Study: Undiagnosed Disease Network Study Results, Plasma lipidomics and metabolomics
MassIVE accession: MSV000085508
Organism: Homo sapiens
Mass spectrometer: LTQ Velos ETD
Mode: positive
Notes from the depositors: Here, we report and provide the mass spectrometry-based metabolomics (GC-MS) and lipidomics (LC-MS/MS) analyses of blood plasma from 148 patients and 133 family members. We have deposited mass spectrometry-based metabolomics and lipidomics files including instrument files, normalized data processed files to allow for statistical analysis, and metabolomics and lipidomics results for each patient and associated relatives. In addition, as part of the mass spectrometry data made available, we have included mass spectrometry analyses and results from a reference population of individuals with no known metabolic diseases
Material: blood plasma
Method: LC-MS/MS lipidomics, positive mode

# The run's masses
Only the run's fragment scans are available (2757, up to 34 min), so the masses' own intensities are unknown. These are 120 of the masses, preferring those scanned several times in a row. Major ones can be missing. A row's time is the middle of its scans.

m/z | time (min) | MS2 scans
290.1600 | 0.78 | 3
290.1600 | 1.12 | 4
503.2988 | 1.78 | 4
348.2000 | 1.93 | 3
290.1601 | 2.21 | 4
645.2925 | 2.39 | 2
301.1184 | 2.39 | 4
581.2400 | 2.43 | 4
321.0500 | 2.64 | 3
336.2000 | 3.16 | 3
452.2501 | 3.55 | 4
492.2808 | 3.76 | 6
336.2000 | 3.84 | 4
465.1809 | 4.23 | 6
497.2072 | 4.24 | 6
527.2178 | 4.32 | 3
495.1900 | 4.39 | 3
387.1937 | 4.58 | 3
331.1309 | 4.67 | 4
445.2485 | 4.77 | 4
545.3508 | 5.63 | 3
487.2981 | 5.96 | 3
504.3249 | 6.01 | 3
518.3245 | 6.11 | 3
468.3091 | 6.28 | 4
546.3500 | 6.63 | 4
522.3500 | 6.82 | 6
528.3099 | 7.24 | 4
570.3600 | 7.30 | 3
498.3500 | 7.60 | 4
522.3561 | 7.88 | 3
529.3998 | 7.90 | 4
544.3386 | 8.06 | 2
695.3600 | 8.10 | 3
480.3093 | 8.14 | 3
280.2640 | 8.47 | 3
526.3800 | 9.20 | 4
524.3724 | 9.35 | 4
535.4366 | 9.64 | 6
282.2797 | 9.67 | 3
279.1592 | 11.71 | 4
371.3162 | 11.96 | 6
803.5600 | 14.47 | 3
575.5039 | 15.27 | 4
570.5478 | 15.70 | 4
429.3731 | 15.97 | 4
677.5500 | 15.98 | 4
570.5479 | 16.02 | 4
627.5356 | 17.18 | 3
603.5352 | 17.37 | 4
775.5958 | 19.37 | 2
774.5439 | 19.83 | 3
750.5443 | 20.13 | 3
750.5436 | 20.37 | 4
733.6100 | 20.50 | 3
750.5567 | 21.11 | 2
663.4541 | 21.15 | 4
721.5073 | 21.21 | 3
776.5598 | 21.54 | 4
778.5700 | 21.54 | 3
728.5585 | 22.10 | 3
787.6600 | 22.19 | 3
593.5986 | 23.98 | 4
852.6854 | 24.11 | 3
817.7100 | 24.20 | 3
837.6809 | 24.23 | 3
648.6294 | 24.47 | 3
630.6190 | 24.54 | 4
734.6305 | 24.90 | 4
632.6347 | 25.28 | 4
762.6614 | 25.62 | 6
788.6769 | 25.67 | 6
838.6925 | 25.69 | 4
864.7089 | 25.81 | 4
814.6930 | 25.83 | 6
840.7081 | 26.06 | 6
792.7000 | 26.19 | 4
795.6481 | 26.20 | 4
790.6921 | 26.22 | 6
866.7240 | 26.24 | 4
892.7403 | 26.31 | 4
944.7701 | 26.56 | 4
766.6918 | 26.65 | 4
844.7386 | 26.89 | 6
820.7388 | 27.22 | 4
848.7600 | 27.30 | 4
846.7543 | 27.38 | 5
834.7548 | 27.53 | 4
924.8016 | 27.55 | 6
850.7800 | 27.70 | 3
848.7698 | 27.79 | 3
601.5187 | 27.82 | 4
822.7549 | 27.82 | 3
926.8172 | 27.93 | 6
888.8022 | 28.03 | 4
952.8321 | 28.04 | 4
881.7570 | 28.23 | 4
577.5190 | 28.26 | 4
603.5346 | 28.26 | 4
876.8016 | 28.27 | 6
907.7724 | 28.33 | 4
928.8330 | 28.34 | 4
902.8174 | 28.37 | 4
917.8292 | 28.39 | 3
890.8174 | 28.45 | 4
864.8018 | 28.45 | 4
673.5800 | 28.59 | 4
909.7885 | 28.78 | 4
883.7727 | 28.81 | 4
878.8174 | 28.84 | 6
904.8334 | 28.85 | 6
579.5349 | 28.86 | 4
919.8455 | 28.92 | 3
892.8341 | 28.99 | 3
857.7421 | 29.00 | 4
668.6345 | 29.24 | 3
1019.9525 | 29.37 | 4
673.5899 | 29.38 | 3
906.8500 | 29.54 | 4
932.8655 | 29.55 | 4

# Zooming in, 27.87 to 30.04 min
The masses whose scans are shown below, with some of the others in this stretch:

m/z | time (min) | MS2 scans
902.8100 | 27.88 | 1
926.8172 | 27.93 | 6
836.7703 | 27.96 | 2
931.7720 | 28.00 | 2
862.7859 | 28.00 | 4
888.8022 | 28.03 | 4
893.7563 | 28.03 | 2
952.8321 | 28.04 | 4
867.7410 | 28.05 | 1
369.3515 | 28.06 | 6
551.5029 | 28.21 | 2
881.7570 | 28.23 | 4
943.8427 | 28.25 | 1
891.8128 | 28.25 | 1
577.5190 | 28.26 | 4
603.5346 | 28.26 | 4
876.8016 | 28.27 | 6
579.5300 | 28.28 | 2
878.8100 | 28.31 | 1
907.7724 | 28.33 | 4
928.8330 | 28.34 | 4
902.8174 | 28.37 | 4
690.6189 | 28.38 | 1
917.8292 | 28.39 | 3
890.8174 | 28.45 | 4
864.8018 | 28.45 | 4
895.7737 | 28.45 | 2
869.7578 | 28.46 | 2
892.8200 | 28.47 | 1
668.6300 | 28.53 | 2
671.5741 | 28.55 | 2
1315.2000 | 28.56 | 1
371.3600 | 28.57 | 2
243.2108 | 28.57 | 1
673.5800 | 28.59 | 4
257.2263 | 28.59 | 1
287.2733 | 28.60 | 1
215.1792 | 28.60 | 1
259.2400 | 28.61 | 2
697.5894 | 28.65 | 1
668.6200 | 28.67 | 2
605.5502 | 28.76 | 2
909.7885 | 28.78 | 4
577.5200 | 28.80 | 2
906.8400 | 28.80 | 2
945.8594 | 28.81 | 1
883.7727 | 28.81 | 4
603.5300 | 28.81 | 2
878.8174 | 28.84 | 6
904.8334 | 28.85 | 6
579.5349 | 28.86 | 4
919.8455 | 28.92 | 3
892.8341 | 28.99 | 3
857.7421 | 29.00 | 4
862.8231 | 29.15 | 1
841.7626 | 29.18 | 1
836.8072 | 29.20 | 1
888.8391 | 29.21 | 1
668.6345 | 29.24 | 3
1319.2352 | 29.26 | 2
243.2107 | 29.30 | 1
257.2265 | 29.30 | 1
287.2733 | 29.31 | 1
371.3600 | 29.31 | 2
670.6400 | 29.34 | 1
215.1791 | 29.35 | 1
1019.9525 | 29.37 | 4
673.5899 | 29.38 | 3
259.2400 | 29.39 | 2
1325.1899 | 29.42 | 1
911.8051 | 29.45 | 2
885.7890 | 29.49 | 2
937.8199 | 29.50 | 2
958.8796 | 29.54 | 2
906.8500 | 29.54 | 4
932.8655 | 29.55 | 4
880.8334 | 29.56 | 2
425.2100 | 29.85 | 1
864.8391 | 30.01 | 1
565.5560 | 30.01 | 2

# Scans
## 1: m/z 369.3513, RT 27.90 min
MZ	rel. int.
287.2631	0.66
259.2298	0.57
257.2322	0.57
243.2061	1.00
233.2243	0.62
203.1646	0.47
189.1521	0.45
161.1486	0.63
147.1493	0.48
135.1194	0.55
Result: Tentative composition C27H45+. This scan alone may not settle the call. Some main peaks are unassigned, so the spectrum may be mixed.

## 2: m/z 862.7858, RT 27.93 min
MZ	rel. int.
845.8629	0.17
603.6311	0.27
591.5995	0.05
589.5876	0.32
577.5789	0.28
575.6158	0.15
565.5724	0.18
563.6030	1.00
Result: Tentative composition C54H104NO6+. (p = 0.72).
Peak formulas, by exact mass: m/z 575.6158 C40H79O+

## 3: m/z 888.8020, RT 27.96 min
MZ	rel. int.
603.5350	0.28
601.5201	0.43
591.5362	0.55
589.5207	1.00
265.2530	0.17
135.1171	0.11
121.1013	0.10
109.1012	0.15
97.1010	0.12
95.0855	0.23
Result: Lipid: TG 53:3 (C56H102O6, [M+NH4]+). Sum composition; the individual chains are not resolved.
Peak formulas, by exact mass: m/z 603.5350 C39H71O4+; m/z 601.5201 C39H69O4+; m/z 591.5362 C38H71O4+; m/z 589.5207 C38H69O4+; m/z 265.2530 C18H33O+; m/z 135.1171 C10H15+; m/z 121.1013 C9H13+; m/z 109.1012 C8H13+; m/z 97.1010 C7H13+; m/z 95.0855 C7H11+

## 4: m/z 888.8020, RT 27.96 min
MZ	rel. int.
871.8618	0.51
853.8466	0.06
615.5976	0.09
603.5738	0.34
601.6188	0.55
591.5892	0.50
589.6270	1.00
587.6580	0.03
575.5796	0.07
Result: Tentative composition C56H106NO6+. This scan alone may not settle the call. (p = 0.79).
Peak formulas, by exact mass: m/z 603.5738 C40H75O3+; m/z 589.6270 C41H81O+; m/z 575.5796 C39H75O2+

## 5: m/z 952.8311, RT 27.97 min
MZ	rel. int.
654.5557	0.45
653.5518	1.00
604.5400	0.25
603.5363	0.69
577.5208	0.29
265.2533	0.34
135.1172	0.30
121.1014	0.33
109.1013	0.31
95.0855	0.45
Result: triacylglycerol; TG 58:6; C61H106O6; [M+NH4]+.
Peak formulas, by exact mass: m/z 653.5518 C43H73O4+; m/z 603.5363 C39H71O4+; m/z 577.5208 C37H69O4+; m/z 265.2533 C18H33O+; m/z 135.1172 C10H15+; m/z 121.1014 C9H13+; m/z 109.1013 C8H13+; m/z 95.0855 C7H11+

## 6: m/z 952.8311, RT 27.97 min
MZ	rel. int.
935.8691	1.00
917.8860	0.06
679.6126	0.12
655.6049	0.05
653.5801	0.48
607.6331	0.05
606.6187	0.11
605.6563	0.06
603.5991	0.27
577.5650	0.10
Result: Tentative composition C61H110NO6+. This scan alone may not settle the call. Some main peaks are unassigned, so the spectrum may be mixed.

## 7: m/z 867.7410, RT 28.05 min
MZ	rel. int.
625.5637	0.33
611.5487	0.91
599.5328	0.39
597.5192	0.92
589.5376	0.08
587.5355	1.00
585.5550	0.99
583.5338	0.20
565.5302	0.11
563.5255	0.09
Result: The ion is C54H100NaO6+. This scan alone may not settle the call.

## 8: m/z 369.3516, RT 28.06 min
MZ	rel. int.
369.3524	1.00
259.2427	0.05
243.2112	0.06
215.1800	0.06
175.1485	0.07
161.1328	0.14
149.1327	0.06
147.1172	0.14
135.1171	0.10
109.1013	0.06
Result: The ion is C27H45+. (p = 1.00). Likely class: Steroids and steroid derivatives.
Peak formulas, by exact mass: m/z 369.3524 C27H45+ (precursor); m/z 259.2427 C19H31+ (C8H14 lost); m/z 243.2112 C18H27+ (C9H18 lost); m/z 215.1800 C16H23+ (C11H22 lost); m/z 175.1485 C13H19+ (C14H26 lost); m/z 161.1328 C12H17+; m/z 149.1327 C11H17+; m/z 147.1172 C11H15+; m/z 135.1171 C10H15+; m/z 109.1013 C8H13+

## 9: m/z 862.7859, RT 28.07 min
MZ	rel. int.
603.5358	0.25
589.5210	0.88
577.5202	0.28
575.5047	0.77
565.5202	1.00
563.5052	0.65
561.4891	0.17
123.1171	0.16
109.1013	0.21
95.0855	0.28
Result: [M+NH4]+ of TG 51:2, C54H100O6 (rule-based lipid annotation).
Peak formulas, by exact mass: m/z 603.5358 C39H71O4+; m/z 589.5210 C38H69O4+; m/z 577.5202 C37H69O4+; m/z 575.5047 C37H67O4+; m/z 565.5202 C36H69O4+; m/z 563.5052 C36H67O4+; m/z 561.4891 C36H65O4+; m/z 123.1171 C9H15+; m/z 109.1013 C8H13+; m/z 95.0855 C7H11+

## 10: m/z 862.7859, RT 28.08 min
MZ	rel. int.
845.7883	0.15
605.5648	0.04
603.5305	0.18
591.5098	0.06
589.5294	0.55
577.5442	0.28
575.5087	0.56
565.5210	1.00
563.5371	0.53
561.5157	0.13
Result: The ion is C54H104NO6+. (p = 1.00). Likely class: Glycerolipids.
Peak formulas, by exact mass: m/z 845.7883 C54H103NO5+•; m/z 565.5210 C36H69O4+

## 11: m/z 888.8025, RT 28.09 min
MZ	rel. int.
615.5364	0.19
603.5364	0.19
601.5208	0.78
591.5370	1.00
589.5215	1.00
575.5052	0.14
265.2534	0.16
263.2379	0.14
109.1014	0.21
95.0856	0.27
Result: triacylglycerol; TG 53:3; C56H102O6; [M+NH4]+.
Peak formulas, by exact mass: m/z 615.5364 C40H71O4+; m/z 603.5364 C39H71O4+; m/z 601.5208 C39H69O4+; m/z 591.5370 C38H71O4+; m/z 589.5215 C38H69O4+; m/z 575.5052 C37H67O4+; m/z 265.2534 C18H33O+; m/z 263.2379 C18H31O+; m/z 109.1014 C8H13+; m/z 95.0856 C7H11+

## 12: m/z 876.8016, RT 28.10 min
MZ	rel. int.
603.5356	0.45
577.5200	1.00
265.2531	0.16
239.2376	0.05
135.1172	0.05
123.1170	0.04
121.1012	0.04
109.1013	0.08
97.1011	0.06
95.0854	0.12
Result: triacylglycerol; TG 52:2; C55H102O6; [M+NH4]+.
Peak formulas, by exact mass: m/z 603.5356 C39H71O4+; m/z 577.5200 C37H69O4+; m/z 265.2531 C18H33O+; m/z 239.2376 C16H31O+; m/z 135.1172 C10H15+; m/z 121.1012 C9H13+; m/z 109.1013 C8H13+; m/z 97.1011 C7H13+; m/z 95.0854 C7H11+

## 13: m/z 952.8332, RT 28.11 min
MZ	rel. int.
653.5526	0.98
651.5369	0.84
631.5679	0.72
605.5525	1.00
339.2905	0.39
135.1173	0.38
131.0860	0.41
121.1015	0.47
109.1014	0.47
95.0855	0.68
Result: The ion is C61H110NO6+. (p = 1.00). Likely class: Glycerolipids.
Peak formulas, by exact mass: m/z 653.5526 C43H73O4+; m/z 651.5369 C43H71O4+; m/z 631.5679 C41H75O4+; m/z 605.5525 C39H73O4+; m/z 339.2905 C21H39O3+; m/z 135.1173 C10H15+; m/z 131.0860 C10H11+; m/z 121.1015 C9H13+; m/z 109.1014 C8H13+; m/z 95.0855 C7H11+

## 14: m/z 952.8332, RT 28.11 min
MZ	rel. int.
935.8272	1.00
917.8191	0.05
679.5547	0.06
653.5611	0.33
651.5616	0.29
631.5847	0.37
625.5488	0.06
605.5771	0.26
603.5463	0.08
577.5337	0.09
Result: The ion is C61H110NO6+. (p = 0.92).
Peak formulas, by exact mass: m/z 935.8272 C61H109NO5+•; m/z 651.5616 C43H73NO3+•; m/z 631.5847 C45H75O+; m/z 577.5337 C41H69O+

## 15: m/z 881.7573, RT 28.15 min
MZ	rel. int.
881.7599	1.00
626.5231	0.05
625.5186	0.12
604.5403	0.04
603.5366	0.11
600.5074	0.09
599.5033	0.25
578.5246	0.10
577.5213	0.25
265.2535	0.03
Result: Comes out with scan 12, and the two masses fit one molecule, C55H102O6, as [M+NH4]+ there and [M+Na]+ here. So this ion is probably C55H102NaO6+.
Peak formulas, by exact mass: m/z 881.7599 C55H102NaO6+ (precursor); m/z 625.5186 C39H70NaO4+; m/z 603.5366 C39H71O4+; m/z 577.5213 C37H69O4+; m/z 265.2535 C18H33O+

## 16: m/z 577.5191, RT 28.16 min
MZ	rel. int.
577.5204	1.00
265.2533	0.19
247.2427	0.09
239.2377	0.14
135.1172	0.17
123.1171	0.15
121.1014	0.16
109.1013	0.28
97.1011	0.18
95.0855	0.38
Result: The ion is C37H69O4+. (p = 1.00). Likely class: Glycerolipids.
Peak formulas, by exact mass: m/z 577.5204 C37H69O4+ (precursor); m/z 265.2533 C18H33O+; m/z 247.2427 C18H31+; m/z 239.2377 C16H31O+; m/z 135.1172 C10H15+; m/z 123.1171 C9H15+; m/z 121.1014 C9H13+; m/z 109.1013 C8H13+; m/z 97.1011 C7H13+; m/z 95.0855 C7H11+

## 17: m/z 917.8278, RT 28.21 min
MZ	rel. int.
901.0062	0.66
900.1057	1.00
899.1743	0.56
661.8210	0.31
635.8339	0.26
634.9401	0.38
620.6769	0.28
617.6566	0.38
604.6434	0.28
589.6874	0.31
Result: Tentative composition C57H109N2O6+. This scan alone may not settle the call.

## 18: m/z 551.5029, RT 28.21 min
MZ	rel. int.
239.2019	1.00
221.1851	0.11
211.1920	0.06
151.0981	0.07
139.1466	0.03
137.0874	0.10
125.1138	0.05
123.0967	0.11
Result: The ion is C35H67O4+. (p = 0.98). Likely class: Glycerolipids. This scan alone may not settle the call.
Peak formulas, by exact mass: m/z 239.2019 C15H27O2+

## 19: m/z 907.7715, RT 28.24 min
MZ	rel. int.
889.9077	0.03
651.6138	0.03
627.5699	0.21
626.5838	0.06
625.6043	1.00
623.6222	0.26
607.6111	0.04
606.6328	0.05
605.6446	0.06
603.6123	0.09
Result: The ion is C57H104NaO6+. This scan alone may not settle the call.

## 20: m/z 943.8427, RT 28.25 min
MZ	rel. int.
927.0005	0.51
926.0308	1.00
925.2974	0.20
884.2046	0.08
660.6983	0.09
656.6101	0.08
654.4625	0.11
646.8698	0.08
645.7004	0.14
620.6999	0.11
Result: Tentative composition C59H111N2O6+. This ion alone may not settle the call.

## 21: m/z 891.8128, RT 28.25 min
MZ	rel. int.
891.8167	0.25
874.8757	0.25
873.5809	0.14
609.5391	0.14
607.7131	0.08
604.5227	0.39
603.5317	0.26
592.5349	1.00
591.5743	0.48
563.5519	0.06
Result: Tentative composition C55H107N2O6+. This ion alone may not settle the call.

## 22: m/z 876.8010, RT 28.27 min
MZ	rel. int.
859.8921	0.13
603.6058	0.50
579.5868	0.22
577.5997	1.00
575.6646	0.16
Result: The ion is C55H106NO6+. This scan alone may not settle the call.

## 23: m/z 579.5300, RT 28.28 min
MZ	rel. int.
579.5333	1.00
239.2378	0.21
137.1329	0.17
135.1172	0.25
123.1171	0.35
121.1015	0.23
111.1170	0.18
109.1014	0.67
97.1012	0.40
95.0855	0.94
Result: Low-mass fragments fit 137.1329 C10H17+, 135.1172 C10H15+, 123.1171 C9H15+, 121.1015 C9H13+, 111.1170 C8H15+, 109.1014 C8H13+, 97.1012 C7H13+, 95.0855 C7H11+. Formula: undetermined. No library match.

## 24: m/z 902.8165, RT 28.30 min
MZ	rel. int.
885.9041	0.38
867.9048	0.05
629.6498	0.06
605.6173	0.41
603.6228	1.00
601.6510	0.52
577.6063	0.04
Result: Tentative composition C57H108NO6+.

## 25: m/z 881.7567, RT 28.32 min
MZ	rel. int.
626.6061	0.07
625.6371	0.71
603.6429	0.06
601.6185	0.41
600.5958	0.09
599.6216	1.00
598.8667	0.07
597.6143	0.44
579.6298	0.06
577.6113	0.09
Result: This mass peaks at the same time as that of scan 12, and together they fit one molecule, C55H102O6, as [M+NH4]+ there and [M+Na]+ here. So this ion is probably C55H102NaO6+.

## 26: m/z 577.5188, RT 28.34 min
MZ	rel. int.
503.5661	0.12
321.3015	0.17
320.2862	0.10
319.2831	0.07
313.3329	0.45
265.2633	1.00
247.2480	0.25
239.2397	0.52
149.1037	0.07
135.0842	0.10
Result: The ion is C37H69O4+. This scan alone may not settle the call.

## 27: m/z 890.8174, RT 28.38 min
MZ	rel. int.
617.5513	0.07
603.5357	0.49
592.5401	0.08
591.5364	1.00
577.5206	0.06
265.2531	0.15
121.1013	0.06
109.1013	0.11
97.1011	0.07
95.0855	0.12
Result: Lipid: TG 53:2 (C56H104O6, [M+NH4]+).
Peak formulas, by exact mass: m/z 617.5513 C40H73O4+; m/z 603.5357 C39H71O4+; m/z 591.5364 C38H71O4+; m/z 577.5206 C37H69O4+; m/z 265.2531 C18H33O+; m/z 121.1013 C9H13+; m/z 109.1013 C8H13+; m/z 97.1011 C7H13+; m/z 95.0855 C7H11+

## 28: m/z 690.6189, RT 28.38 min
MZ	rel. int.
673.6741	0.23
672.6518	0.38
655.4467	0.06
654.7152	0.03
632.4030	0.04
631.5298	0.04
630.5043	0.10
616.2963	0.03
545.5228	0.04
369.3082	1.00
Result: Tentative composition C47H80NO2+. This scan alone may not settle the call. Some main peaks are unassigned, so the spectrum may be mixed.

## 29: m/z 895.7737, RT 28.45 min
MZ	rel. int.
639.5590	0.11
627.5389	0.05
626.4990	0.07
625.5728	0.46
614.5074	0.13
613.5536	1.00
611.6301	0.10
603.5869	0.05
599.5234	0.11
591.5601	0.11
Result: Elutes with scan 27, and the two masses fit one molecule, C56H104O6, as [M+NH4]+ there and [M+Na]+ here. So this ion is probably C56H104NaO6+.
Peak formulas, by exact mass: m/z 639.5590 C39H75O6+; m/z 599.5234 C36H71O6+

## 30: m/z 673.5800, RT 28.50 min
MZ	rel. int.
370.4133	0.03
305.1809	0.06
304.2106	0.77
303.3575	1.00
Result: Tentative composition C45H76NaO2+. What was isolated is the M+2 isotope of that ion.

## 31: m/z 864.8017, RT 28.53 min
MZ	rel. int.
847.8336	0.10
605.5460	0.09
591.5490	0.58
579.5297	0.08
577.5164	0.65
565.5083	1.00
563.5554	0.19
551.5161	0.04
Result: The ion is C54H106NO6+.

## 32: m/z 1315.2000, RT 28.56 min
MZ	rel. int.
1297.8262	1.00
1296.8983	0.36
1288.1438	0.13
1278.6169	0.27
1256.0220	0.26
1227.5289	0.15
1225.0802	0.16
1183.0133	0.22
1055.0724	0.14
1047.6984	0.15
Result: Tentative composition C90H156NO4+. This ion alone may not settle the call. Some main peaks are unassigned, so the spectrum may be mixed.

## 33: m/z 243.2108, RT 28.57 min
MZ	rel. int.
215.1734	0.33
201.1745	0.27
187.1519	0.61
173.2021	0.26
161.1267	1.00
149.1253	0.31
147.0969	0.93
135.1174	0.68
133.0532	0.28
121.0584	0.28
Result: The ion is C18H27+. This scan alone may not settle the call. Some main peaks are unassigned, so the spectrum may be mixed.

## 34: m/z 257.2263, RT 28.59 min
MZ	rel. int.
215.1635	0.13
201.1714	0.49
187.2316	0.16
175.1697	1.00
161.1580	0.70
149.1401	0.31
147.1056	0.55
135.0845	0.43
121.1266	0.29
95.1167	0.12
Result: The ion is C19H29+. This scan alone may not settle the call. Some main peaks are unassigned, so the spectrum may be mixed.

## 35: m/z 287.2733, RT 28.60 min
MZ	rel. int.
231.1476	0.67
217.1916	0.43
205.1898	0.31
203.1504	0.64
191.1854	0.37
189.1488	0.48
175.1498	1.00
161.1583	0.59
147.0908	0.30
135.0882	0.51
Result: The ion is C21H35+. This scan alone may not settle the call. Some main peaks are unassigned, so the spectrum may be mixed.

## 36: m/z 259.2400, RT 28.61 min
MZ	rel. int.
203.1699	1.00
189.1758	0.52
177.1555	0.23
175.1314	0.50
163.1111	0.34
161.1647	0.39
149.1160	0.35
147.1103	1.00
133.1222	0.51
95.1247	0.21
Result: Formula: undetermined. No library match.

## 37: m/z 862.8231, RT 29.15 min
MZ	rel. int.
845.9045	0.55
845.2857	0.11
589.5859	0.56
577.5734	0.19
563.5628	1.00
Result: Tentative composition C55H108NO5+. This ion alone may not settle the call. Some main peaks are unassigned, so the spectrum may be mixed.

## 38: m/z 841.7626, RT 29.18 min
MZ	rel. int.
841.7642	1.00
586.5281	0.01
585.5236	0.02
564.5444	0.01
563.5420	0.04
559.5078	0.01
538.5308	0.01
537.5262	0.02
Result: Likely formula C53H102O5 ([M+Na]+, ion C53H102NaO5+). (p = 0.85). Likely class: Glycerolipids.
Peak formulas, by exact mass: m/z 841.7642 C53H102NaO5+ (precursor); m/z 585.5236 C37H70NaO3+; m/z 563.5420 C37H71O3+; m/z 537.5262 C35H69O3+

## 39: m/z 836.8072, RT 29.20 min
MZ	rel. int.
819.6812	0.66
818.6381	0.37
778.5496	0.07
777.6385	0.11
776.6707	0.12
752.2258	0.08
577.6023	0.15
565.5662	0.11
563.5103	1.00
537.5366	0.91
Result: Comes out with scan 38, and together they fit one molecule, C53H102O5, as [M+Na]+ there and [M+NH4]+ here. That would make the ion C53H106NO5+.

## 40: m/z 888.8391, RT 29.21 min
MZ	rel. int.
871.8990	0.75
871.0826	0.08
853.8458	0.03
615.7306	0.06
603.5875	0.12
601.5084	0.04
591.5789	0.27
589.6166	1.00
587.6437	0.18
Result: Tentative composition C57H110NO5+. This ion alone may not settle the call.

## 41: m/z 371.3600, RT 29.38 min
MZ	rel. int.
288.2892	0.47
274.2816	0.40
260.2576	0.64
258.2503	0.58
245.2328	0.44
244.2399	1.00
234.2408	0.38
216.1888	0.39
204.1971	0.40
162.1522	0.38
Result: Formula: undetermined. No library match.

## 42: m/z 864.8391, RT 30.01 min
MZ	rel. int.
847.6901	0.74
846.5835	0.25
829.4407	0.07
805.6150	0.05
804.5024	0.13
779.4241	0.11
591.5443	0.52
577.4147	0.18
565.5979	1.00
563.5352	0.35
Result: Tentative composition C55H110NO5+.

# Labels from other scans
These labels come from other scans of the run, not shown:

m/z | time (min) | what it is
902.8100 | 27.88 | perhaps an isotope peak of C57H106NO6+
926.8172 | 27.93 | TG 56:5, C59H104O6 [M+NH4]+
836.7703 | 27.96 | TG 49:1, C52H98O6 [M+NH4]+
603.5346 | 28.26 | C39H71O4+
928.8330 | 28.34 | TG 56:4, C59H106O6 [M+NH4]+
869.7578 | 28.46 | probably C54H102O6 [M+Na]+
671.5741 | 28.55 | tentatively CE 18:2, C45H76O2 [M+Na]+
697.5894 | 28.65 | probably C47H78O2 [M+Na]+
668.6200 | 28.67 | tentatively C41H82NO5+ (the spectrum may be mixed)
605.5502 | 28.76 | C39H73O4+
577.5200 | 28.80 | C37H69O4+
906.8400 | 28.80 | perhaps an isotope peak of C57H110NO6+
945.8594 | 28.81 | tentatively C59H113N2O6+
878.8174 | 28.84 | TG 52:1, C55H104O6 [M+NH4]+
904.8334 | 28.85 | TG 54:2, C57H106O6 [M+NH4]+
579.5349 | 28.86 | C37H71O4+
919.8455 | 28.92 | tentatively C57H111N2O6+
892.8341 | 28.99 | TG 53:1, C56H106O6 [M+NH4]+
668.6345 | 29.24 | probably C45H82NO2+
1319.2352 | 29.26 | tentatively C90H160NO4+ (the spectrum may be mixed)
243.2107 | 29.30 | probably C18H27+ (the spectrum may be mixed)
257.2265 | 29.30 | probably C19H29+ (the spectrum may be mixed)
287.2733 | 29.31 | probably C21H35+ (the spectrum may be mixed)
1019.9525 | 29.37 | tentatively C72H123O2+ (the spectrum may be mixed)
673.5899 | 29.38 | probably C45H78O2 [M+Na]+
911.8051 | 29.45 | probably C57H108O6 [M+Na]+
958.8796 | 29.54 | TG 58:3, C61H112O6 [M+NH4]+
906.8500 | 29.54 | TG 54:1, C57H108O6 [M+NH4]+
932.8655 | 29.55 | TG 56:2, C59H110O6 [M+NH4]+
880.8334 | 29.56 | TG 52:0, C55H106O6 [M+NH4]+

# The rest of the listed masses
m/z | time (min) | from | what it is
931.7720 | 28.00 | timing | probably [M+Na]+ of the molecule that gives 926.8172 (TG 56:5)
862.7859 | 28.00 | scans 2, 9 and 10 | TG 51:2, C54H100O6 [M+NH4]+
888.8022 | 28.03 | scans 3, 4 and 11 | TG 53:3, C56H102O6 [M+NH4]+
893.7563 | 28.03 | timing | probably [M+Na]+ of the molecule that gives 888.8022 (TG 53:3)
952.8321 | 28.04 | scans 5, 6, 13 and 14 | TG 58:6, C61H106O6 [M+NH4]+
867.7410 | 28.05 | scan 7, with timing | probably [M+Na]+ of the molecule that gives 862.7859 (TG 51:2)
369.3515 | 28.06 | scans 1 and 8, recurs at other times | tentatively C27H45+ (the spectrum may be mixed) (perhaps background, or a peak's tail)
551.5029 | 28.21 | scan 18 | probably C35H67O4+
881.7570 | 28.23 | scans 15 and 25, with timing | probably [M+Na]+ of the molecule that gives 876.8016 (TG 52:2)
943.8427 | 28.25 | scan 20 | tentatively C59H111N2O6+
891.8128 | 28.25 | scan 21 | tentatively C55H107N2O6+
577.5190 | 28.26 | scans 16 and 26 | C37H69O4+
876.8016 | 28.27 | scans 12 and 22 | TG 52:2, C55H102O6 [M+NH4]+
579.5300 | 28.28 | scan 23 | unknown
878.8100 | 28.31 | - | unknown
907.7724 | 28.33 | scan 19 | probably C57H104NaO6+
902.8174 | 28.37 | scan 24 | tentatively C57H108NO6+
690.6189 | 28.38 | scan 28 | tentatively C47H80NO2+ (the spectrum may be mixed)
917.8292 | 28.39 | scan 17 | tentatively C57H109N2O6+
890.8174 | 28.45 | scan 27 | TG 53:2, C56H104O6 [M+NH4]+
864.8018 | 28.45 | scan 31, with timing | probably [M+NH4]+ of the molecule that gives 869.7578 (C54H102O6)
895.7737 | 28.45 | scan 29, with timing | probably [M+Na]+ of the molecule that gives 890.8174 (TG 53:2)
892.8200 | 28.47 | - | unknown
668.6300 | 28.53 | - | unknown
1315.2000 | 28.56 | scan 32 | tentatively C90H156NO4+ (the spectrum may be mixed)
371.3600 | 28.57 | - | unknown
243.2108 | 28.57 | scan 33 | probably C18H27+ (the spectrum may be mixed)
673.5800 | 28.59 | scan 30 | perhaps an isotope peak of C45H76NaO2+
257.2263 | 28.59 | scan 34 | probably C19H29+ (the spectrum may be mixed)
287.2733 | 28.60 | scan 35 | probably C21H35+ (the spectrum may be mixed)
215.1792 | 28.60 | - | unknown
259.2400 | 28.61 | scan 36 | unknown
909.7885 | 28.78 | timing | probably [M+Na]+ of the molecule that gives 904.8334 (TG 54:2)
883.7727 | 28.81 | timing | probably [M+Na]+ of the molecule that gives 878.8174 (TG 52:1)
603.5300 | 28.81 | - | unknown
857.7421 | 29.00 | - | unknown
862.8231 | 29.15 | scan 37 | tentatively C55H108NO5+ (the spectrum may be mixed)
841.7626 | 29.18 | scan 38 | probably C53H102O5 [M+Na]+
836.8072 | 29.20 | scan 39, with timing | probably [M+NH4]+ of the molecule that gives 841.7626 (C53H102O5)
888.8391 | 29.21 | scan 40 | tentatively C57H110NO5+
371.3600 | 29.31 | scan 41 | unknown
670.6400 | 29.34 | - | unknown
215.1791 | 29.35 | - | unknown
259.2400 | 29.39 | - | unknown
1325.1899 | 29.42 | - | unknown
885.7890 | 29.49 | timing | probably [M+Na]+ of the molecule that gives 880.8334 (TG 52:0)
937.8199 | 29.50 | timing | probably [M+Na]+ of the molecule that gives 932.8655 (TG 56:2)
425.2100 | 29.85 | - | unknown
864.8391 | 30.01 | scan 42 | tentatively C55H110NO5+
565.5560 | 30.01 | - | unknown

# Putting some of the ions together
- At 27.93 min, 2 masses probably come from one molecule, TG 56:5 (C59H104O6): 926.8172 [M+NH4]+ and 931.7720 [M+Na]+.
- At 28.00 min, 2 masses probably come from one molecule, TG 51:2 (C54H100O6): 862.7859 [M+NH4]+ and 867.7410 [M+Na]+.
- At 28.03 min, 2 masses probably come from one molecule, TG 53:3 (C56H102O6): 888.8022 [M+NH4]+ and 893.7563 [M+Na]+.
- At 28.27 min, 2 masses probably come from one molecule, TG 52:2 (C55H102O6): 876.8016 [M+NH4]+ and 881.7570 [M+Na]+.
- At 28.45 min, 2 masses probably come from one molecule, TG 53:2 (C56H104O6): 890.8174 [M+NH4]+ and 895.7737 [M+Na]+.
- At 28.46 min, 2 masses probably come from one molecule, C54H102O6: 869.7578 [M+Na]+ and 864.8018 [M+NH4]+.
- At 28.84 min, 2 masses probably come from one molecule, TG 52:1 (C55H104O6): 878.8174 [M+NH4]+ and 883.7727 [M+Na]+.
- At 28.85 min, 2 masses probably come from one molecule, TG 54:2 (C57H106O6): 904.8334 [M+NH4]+ and 909.7885 [M+Na]+.
- At 29.18 min, 2 masses probably come from one molecule, C53H102O5: 841.7626 [M+Na]+ and 836.8072 [M+NH4]+.
- At 29.55 min, 2 masses probably come from one molecule, TG 56:2 (C59H110O6): 932.8655 [M+NH4]+ and 937.8199 [M+Na]+.
- At 29.56 min, 2 masses probably come from one molecule, TG 52:0 (C55H106O6): 880.8334 [M+NH4]+ and 885.7890 [M+Na]+.